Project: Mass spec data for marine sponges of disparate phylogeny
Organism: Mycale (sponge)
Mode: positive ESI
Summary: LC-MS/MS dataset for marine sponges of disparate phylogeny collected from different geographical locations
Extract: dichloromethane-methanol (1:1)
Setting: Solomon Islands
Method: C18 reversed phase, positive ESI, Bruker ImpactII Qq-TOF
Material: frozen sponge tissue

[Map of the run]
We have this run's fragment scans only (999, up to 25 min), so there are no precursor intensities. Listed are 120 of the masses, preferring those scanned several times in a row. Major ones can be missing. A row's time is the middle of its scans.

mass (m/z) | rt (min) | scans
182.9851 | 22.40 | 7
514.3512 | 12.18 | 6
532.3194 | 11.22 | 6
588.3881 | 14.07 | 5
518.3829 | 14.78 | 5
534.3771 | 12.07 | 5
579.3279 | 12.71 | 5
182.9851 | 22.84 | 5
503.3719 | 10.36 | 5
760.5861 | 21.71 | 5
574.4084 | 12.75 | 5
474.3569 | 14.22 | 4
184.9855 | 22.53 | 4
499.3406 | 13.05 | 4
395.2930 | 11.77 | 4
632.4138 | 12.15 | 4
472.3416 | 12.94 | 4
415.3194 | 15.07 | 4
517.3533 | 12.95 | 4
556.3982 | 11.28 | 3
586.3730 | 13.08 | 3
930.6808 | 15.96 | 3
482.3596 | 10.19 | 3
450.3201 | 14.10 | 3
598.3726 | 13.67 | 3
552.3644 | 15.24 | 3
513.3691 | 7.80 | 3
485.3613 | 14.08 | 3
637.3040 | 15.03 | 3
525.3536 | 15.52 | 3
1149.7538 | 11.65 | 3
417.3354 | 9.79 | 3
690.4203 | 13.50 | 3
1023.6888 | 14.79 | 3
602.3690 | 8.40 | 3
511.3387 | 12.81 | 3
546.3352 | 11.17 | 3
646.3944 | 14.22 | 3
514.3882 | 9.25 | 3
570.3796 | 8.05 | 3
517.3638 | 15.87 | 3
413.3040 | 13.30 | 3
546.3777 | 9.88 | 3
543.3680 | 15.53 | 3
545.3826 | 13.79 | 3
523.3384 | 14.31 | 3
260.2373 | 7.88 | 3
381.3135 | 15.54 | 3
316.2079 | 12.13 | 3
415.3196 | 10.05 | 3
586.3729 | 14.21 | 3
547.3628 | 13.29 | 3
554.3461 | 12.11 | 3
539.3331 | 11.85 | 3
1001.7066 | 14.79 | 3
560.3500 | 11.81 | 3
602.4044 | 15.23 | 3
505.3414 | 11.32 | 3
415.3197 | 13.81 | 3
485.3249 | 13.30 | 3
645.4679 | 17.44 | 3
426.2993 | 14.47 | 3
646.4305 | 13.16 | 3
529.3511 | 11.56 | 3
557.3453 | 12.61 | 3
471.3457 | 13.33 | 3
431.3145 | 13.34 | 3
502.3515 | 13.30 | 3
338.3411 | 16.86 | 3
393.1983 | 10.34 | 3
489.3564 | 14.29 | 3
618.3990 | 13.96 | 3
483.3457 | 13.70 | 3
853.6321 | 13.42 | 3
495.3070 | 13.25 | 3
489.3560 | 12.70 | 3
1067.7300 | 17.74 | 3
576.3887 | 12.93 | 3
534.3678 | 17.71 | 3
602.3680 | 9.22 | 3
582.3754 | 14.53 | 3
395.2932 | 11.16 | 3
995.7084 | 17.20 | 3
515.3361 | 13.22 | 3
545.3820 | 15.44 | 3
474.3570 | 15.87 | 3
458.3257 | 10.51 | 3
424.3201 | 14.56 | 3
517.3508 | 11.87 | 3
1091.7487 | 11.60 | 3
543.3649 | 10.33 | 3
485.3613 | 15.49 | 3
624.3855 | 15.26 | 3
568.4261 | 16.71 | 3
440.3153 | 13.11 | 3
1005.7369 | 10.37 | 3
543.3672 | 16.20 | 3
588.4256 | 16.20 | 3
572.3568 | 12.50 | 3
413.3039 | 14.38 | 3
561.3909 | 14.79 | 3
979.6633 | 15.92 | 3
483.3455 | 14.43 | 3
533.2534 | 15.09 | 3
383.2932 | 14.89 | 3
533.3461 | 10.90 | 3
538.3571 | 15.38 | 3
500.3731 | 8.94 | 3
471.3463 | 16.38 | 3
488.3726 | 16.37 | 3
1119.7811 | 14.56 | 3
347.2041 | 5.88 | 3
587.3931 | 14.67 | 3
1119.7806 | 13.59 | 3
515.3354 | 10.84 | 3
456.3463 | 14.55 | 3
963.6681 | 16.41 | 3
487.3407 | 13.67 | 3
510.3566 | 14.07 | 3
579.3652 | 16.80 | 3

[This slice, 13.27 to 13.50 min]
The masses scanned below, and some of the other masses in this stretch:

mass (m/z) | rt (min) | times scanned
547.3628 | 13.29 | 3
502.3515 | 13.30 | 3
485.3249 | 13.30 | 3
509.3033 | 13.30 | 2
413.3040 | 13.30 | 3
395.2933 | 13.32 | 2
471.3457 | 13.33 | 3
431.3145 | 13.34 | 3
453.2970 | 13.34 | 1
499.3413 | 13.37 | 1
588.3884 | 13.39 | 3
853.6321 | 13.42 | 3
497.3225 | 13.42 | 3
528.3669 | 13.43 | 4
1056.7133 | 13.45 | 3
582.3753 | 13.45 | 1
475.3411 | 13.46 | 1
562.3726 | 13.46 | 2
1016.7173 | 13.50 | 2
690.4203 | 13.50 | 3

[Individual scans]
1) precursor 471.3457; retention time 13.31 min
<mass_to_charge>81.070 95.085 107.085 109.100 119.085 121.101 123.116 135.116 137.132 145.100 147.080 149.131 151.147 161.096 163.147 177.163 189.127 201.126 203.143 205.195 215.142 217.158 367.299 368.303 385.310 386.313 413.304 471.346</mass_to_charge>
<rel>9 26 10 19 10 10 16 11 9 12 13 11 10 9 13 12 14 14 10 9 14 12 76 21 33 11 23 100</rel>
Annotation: The ion is C30H47O4+. Estimated probability 1.00.
Assigned peaks: 81.070: C6H9+; 95.085: C7H11+; 107.085: C8H11+; 109.100: C8H13+; 119.085: C9H11+; 145.100: C11H13+; 147.080: C10H11O+; 149.131: C11H17+; 161.096: C11H13O+; 163.147: C12H19+; 177.163: C13H21+; 189.127: C13H17O+; 201.126: C14H17O+; 203.143: C14H19O+; 215.142: C15H19O+; 217.158: C15H21O+; 367.299: C26H39O+; 385.310: C26H41O2+ loss of C4H6O2; 413.304: C27H41O3+ loss of C3H6O; 471.346: precursor

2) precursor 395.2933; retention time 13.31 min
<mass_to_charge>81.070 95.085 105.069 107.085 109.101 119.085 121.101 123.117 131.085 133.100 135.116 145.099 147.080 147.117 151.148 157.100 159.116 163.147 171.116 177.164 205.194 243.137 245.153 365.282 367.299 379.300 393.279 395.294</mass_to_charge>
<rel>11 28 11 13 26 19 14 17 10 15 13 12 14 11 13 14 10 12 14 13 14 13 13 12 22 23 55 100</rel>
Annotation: Best ion formula, uncertain: C27H39O2+. Estimated probability 0.69.
Assigned peaks: 81.070: C6H9+; 95.085: C7H11+; 105.069: C8H9+; 107.085: C8H11+; 109.101: C8H13+; 119.085: C9H11+; 131.085: C10H11+; 133.100: C10H13+; 147.080: C10H11O+; 147.117: C11H15+; 157.100: C12H13+; 159.116: C12H15+; 163.147: C12H19+; 171.116: C13H15+; 177.164: C13H21+; 243.137: C16H19O2+; 245.153: C16H21O2+; 365.282: C26H37O+ loss of CH2O; 367.299: C26H39O+ loss of CO; 395.294: precursor

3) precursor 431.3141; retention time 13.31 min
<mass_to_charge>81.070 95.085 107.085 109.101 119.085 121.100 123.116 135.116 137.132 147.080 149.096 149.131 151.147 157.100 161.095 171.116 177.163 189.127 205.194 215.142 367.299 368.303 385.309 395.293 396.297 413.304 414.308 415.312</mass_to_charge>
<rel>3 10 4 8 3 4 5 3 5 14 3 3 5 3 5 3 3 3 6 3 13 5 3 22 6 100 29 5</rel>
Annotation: The ion is C27H43O4+. Estimated probability 0.98. Class: Steroids and steroid derivatives.
Assigned peaks: 95.085: C7H11+; 109.101: C8H13+; 147.080: C10H11O+; 161.095: C11H13O+; 367.299: C26H39O+ loss of CH2O2 + H2O; 395.293: C27H39O2+ loss of 2 H2O; 413.304: C27H41O3+ loss of H2O

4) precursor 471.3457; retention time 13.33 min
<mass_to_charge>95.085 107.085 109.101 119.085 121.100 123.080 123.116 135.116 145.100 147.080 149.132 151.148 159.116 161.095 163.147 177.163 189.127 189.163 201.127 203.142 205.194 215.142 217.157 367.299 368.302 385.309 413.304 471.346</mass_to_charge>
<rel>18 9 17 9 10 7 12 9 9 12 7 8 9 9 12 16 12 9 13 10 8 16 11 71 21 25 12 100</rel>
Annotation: The ion is C30H47O4+. Estimated probability 1.00.
Assigned peaks: 95.085: C7H11+; 107.085: C8H11+; 109.101: C8H13+; 119.085: C9H11+; 123.080: C8H11O+; 145.100: C11H13+; 147.080: C10H11O+; 149.132: C11H17+; 159.116: C12H15+; 161.095: C11H13O+; 163.147: C12H19+; 177.163: C13H21+; 189.127: C13H17O+; 189.163: C14H21+; 201.127: C14H17O+; 203.142: C14H19O+; 215.142: C15H19O+; 217.157: C15H21O+; 367.299: C26H39O+; 385.309: C26H41O2+ loss of C4H6O2; 413.304: C27H41O3+ loss of C3H6O; 471.346: precursor

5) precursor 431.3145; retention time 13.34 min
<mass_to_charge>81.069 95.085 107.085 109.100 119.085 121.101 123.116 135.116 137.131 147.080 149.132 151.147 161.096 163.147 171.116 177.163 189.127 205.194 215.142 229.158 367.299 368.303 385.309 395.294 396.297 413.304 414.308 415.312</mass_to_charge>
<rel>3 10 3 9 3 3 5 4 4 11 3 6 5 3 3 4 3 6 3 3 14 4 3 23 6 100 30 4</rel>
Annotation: The ion is C27H43O4+. Estimated probability 0.98. Class: Steroids and steroid derivatives.
Assigned peaks: 95.085: C7H11+; 109.100: C8H13+; 147.080: C10H11O+; 161.096: C11H13O+; 177.163: C13H21+; 367.299: C26H39O+ loss of CH2O2 + H2O; 395.294: C27H39O2+ loss of 2 H2O; 413.304: C27H41O3+ loss of H2O

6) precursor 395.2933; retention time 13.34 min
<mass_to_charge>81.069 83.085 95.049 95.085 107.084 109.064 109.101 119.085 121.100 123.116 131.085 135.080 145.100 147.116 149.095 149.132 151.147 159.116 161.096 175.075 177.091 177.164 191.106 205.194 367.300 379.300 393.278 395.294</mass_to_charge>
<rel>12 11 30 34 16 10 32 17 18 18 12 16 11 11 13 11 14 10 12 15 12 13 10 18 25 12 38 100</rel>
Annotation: Best ion formula, uncertain: C27H39O2+. Estimated probability 0.66.
Assigned peaks: 81.069: C6H9+; 83.085: C6H11+; 95.049: C6H7O+; 95.085: C7H11+; 107.084: C8H11+; 109.064: C7H9O+; 109.101: C8H13+; 119.085: C9H11+; 131.085: C10H11+; 135.080: C9H11O+; 145.100: C11H13+; 147.116: C11H15+; 149.095: C10H13O+; 149.132: C11H17+; 159.116: C12H15+; 161.096: C11H13O+; 175.075: C11H11O2+; 177.091: C11H13O2+; 177.164: C13H21+; 191.106: C12H15O2+; 367.300: C26H39O+ loss of CO; 395.294: precursor

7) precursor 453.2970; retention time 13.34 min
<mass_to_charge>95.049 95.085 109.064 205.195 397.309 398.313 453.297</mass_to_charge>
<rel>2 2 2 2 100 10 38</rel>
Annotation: The ion is C27H42NaO4+. Estimated probability 0.96. Class: Steroids and steroid derivatives. This ion alone may not settle the call.

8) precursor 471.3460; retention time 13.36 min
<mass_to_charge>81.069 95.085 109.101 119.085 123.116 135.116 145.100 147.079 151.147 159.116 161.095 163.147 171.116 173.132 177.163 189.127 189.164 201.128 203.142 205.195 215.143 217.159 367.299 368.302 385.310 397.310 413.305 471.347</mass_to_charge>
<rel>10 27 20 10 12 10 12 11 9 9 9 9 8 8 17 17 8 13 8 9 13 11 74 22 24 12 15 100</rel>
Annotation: The ion is C30H47O4+. Estimated probability 1.00.
Assigned peaks: 81.069: C6H9+; 95.085: C7H11+; 109.101: C8H13+; 119.085: C9H11+; 145.100: C11H13+; 147.079: C10H11O+; 159.116: C12H15+; 161.095: C11H13O+; 163.147: C12H19+; 171.116: C13H15+; 173.132: C13H17+; 177.163: C13H21+; 189.127: C13H17O+; 189.164: C14H21+; 201.128: C14H17O+; 203.142: C14H19O+; 215.143: C15H19O+; 217.159: C15H21O+; 367.299: C26H39O+; 385.310: C26H41O2+ loss of C4H6O2; 397.310: C27H41O2+ loss of C3H6O2; 413.305: C27H41O3+ loss of C3H6O; 471.347: precursor

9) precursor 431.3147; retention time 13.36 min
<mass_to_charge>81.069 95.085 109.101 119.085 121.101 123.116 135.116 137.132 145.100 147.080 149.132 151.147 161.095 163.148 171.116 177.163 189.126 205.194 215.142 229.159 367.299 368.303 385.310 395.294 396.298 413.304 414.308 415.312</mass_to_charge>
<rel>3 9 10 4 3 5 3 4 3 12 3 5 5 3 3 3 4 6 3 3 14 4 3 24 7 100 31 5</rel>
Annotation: The ion is C27H43O4+. Estimated probability 0.98. Class: Steroids and steroid derivatives.
Assigned peaks: 95.085: C7H11+; 109.101: C8H13+; 147.080: C10H11O+; 161.095: C11H13O+; 367.299: C26H39O+ loss of CH2O2 + H2O; 395.294: C27H39O2+ loss of 2 H2O; 413.304: C27H41O3+ loss of H2O

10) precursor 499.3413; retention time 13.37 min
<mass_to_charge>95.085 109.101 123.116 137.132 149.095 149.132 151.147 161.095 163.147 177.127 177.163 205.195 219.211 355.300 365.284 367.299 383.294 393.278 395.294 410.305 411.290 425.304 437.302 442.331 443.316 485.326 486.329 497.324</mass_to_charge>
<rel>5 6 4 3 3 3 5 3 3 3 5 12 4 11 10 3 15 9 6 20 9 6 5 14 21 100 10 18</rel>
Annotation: Best ion formula, uncertain: C31H47O5+. Estimated probability 0.87.
Assigned peaks: 95.085: C7H11+; 109.101: C8H13+; 177.163: C13H21+; 219.211: C16H27+; 355.300: C25H39O+; 365.284: C26H37O+; 383.294: C26H39O2+; 393.278: C27H37O2+; 395.294: C27H39O2+; 411.290: C27H39O3+ loss of C4H8O2; 425.304: C28H41O3+ loss of C3H6O2; 437.302: C29H41O3+ loss of C2H6O2; 443.316: C28H43O4+ loss of C3H4O; 485.326: C30H45O5+ loss of CH2

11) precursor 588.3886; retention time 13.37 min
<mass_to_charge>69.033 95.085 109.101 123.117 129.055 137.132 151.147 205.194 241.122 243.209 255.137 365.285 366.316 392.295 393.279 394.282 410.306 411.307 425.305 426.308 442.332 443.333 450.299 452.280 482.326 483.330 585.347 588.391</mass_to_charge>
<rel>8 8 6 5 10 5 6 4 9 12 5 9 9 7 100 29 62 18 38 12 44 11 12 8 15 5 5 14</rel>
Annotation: Best ion formula, uncertain: C34H54NO7+. Estimated probability 0.65.
Assigned peaks: 69.033: C4H5O+; 95.085: C7H11+; 109.101: C8H13+; 129.055: C6H9O3+; 241.122: C16H17O2+; 243.209: C18H27+; 255.137: C17H19O2+; 365.285: C26H37O+; 366.316: C26H40N+; 392.295: C27H38NO+; 393.279: C27H37O2+; 410.306: C27H40NO2+; 425.305: C28H41O3+; 442.332: C28H44NO3+; 482.326: C30H44NO4+; 588.391: precursor

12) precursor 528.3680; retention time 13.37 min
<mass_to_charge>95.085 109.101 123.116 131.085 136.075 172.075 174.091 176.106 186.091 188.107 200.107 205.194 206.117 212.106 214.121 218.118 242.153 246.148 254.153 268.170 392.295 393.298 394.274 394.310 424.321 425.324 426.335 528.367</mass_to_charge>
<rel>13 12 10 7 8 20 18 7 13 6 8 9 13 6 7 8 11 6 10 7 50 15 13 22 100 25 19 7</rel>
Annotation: C32H50NO5+; most likely C32H49NO5 as [M+H]+. No structure assigned. Estimated probability 0.94.
Assigned peaks: 95.085: C7H11+; 109.101: C8H13+; 131.085: C10H11+; 136.075: C8H10NO+; 172.075: C11H10NO+; 174.091: C11H12NO+; 176.106: C11H14NO+; 186.091: C12H12NO+; 188.107: C12H14NO+; 200.107: C13H14NO+; 206.117: C12H16NO2+; 212.106: C14H14NO+; 214.121: C14H16NO+; 218.118: C13H16NO2+; 242.153: C16H20NO+; 246.148: C15H20NO2+; 254.153: C17H20NO+; 268.170: C18H22NO+; 392.295: C27H38NO+; 394.274: C26H36NO2+; 394.310: C27H40NO+; 424.321: C28H42NO2+; 426.335: C28H44NO2+; 528.367: precursor

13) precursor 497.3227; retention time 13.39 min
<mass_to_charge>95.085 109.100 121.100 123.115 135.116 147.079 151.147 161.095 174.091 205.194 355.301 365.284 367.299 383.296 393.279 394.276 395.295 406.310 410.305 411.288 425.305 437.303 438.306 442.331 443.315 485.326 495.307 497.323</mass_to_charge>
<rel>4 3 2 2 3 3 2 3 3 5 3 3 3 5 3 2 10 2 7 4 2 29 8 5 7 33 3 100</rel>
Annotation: The ion is C29H46NaO5+. This ion alone may not settle the call. Estimated probability 0.95.
Assigned peaks: 95.085: C7H11+; 147.079: C10H11O+; 161.095: C11H13O+; 355.301: C25H39O+; 365.284: C26H37O+; 383.296: C26H39O2+; 393.279: C27H37O2+; 395.295: C27H39O2+; 425.305: C28H41O3+; 497.323: precursor

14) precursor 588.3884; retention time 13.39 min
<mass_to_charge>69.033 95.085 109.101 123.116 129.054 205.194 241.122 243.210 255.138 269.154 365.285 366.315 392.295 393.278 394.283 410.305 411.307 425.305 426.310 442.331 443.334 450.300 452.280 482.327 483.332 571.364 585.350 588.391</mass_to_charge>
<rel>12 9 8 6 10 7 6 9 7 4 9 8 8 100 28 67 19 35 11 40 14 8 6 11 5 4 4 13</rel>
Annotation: Best ion formula, uncertain: C34H54NO7+. Estimated probability 0.65.
Assigned peaks: 69.033: C4H5O+; 95.085: C7H11+; 109.101: C8H13+; 129.054: C6H9O3+; 241.122: C16H17O2+; 243.210: C18H27+; 255.138: C17H19O2+; 269.154: C18H21O2+; 365.285: C26H37O+; 366.315: C26H40N+; 392.295: C27H38NO+; 393.278: C27H37O2+; 410.305: C27H40NO2+; 425.305: C28H41O3+; 442.331: C28H44NO3+; 482.327: C30H44NO4+; 571.364: C34H51O7+ loss of NH3; 588.391: precursor

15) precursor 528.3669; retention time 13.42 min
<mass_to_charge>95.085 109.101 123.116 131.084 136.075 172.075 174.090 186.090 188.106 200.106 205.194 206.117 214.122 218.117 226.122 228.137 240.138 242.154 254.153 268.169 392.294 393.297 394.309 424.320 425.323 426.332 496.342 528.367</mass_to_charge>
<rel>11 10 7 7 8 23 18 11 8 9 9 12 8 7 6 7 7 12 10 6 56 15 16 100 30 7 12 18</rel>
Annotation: C32H50NO5+; most likely C32H49NO5 as [M+H]+. No structure assigned. Estimated probability 0.95.
Assigned peaks: 95.085: C7H11+; 109.101: C8H13+; 131.084: C10H11+; 136.075: C8H10NO+; 172.075: C11H10NO+; 174.090: C11H12NO+; 186.090: C12H12NO+; 188.106: C12H14NO+; 200.106: C13H14NO+; 206.117: C12H16NO2+; 214.122: C14H16NO+; 218.117: C13H16NO2+; 226.122: C15H16NO+; 228.137: C15H18NO+; 240.138: C16H18NO+; 242.154: C16H20NO+; 254.153: C17H20NO+; 268.169: C18H22NO+; 392.294: C27H38NO+; 394.309: C27H40NO+; 424.320: C28H42NO2+; 496.342: C31H46NO4+ loss of CH4O; 528.367: precursor

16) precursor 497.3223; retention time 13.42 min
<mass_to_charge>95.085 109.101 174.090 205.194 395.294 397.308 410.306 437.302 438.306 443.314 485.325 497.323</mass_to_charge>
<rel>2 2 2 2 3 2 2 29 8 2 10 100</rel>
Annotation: C29H46NaO5+; most likely C29H46O5 as [M+Na]+. No structure assigned. Estimated probability 0.96.
Assigned peaks: 95.085: C7H11+; 109.101: C8H13+; 437.302: C27H42NaO3+ loss of C2H4O2; 497.323: precursor

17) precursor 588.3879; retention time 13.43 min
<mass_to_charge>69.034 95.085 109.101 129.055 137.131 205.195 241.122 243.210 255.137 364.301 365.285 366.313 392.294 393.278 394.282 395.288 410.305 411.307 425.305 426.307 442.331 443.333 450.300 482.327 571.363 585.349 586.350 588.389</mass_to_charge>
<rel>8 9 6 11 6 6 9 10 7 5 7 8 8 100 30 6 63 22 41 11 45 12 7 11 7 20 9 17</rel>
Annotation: Best ion formula, uncertain: C34H54NO7+. Estimated probability 0.65.
Assigned peaks: 69.034: C4H5O+; 95.085: C7H11+; 109.101: C8H13+; 129.055: C6H9O3+; 241.122: C16H17O2+; 243.210: C18H27+; 255.137: C17H19O2+; 364.301: C26H38N+; 365.285: C26H37O+; 366.313: C26H40N+; 392.294: C27H38NO+; 393.278: C27H37O2+; 410.305: C27H40NO2+; 425.305: C28H41O3+; 442.331: C28H44NO3+; 482.327: C30H44NO4+; 571.363: C34H51O7+ loss of NH3; 588.389: precursor

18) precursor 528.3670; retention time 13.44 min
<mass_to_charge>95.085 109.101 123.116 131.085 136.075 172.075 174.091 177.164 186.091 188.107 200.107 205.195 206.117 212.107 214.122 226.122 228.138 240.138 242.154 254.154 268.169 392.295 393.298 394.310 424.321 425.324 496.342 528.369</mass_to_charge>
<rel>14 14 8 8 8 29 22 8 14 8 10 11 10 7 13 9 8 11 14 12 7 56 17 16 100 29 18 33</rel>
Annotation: C32H50NO5+; most likely C32H49NO5 as [M+H]+. No structure assigned. Estimated probability 0.96.
Assigned peaks: 95.085: C7H11+; 109.101: C8H13+; 131.085: C10H11+; 136.075: C8H10NO+; 172.075: C11H10NO+; 174.091: C11H12NO+; 177.164: C13H21+; 186.091: C12H12NO+; 188.107: C12H14NO+; 200.107: C13H14NO+; 206.117: C12H16NO2+; 212.107: C14H14NO+; 214.122: C14H16NO+; 226.122: C15H16NO+; 228.138: C15H18NO+; 240.138: C16H18NO+; 242.154: C16H20NO+; 254.154: C17H20NO+; 268.169: C18H22NO+; 392.295: C27H38NO+; 394.310: C27H40NO+; 424.321: C28H42NO2+; 496.342: C31H46NO4+ loss of CH4O; 528.369: precursor

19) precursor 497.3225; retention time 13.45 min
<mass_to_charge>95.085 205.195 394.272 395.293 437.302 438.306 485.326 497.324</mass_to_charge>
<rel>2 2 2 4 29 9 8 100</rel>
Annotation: C29H46NaO5+; most likely C29H46O5 as [M+Na]+. No structure assigned. Estimated probability 0.97.
Assigned peaks: 95.085: C7H11+; 437.302: C27H42NaO3+ loss of C2H4O2; 497.324: precursor

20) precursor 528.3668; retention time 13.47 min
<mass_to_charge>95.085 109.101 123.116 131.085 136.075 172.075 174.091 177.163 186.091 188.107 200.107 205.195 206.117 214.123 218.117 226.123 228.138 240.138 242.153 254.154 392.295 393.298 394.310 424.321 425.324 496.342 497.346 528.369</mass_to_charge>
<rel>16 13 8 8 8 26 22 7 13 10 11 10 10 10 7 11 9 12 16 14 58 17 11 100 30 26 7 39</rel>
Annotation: C32H50NO5+; most likely C32H49NO5 as [M+H]+. No structure assigned. Estimated probability 0.96.
Assigned peaks: 95.085: C7H11+; 109.101: C8H13+; 131.085: C10H11+; 136.075: C8H10NO+; 172.075: C11H10NO+; 174.091: C11H12NO+; 177.163: C13H21+; 186.091: C12H12NO+; 188.107: C12H14NO+; 200.107: C13H14NO+; 206.117: C12H16NO2+; 214.123: C14H16NO+; 218.117: C13H16NO2+; 226.123: C15H16NO+; 228.138: C15H18NO+; 240.138: C16H18NO+; 242.153: C16H20NO+; 254.154: C17H20NO+; 392.295: C27H38NO+; 394.310: C27H40NO+; 424.321: C28H42NO2+; 496.342: C31H46NO4+ loss of CH4O; 528.369: precursor

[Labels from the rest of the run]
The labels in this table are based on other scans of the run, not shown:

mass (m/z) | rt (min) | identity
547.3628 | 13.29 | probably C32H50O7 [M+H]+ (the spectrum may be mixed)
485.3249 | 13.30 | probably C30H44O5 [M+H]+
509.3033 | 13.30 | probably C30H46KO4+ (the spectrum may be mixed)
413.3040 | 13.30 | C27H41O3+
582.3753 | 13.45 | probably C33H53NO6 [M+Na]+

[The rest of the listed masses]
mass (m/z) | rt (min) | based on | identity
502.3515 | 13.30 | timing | probably [M+NH4]+ of the molecule that gives 485.3249 (C30H44O5)
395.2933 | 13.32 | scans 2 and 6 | tentatively C27H39O2+
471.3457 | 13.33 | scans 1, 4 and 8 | C30H47O4+
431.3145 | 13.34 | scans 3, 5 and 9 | C27H43O4+
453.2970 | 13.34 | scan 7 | probably C27H42NaO4+
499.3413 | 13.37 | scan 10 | tentatively C31H47O5+
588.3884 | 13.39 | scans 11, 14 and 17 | tentatively C34H54NO7+
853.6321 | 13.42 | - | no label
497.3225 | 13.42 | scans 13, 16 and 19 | probably C29H46O5 [M+Na]+
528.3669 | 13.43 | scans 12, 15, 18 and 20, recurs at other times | probably C32H49NO5 [M+H]+ (perhaps background, or a peak's tail)
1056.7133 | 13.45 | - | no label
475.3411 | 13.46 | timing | probably [M+H]+ of the molecule that gives 497.3225 (C29H46O5)
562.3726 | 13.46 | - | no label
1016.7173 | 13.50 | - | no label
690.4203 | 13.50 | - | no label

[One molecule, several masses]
- At 13.30 min, 2 masses probably come from one molecule, C30H44O5: 485.3249 [M+H]+ and 502.3515 [M+NH4]+.
- At 13.42 min, 2 masses probably come from one molecule, C29H46O5: 497.3225 [M+Na]+ and 475.3411 [M+H]+.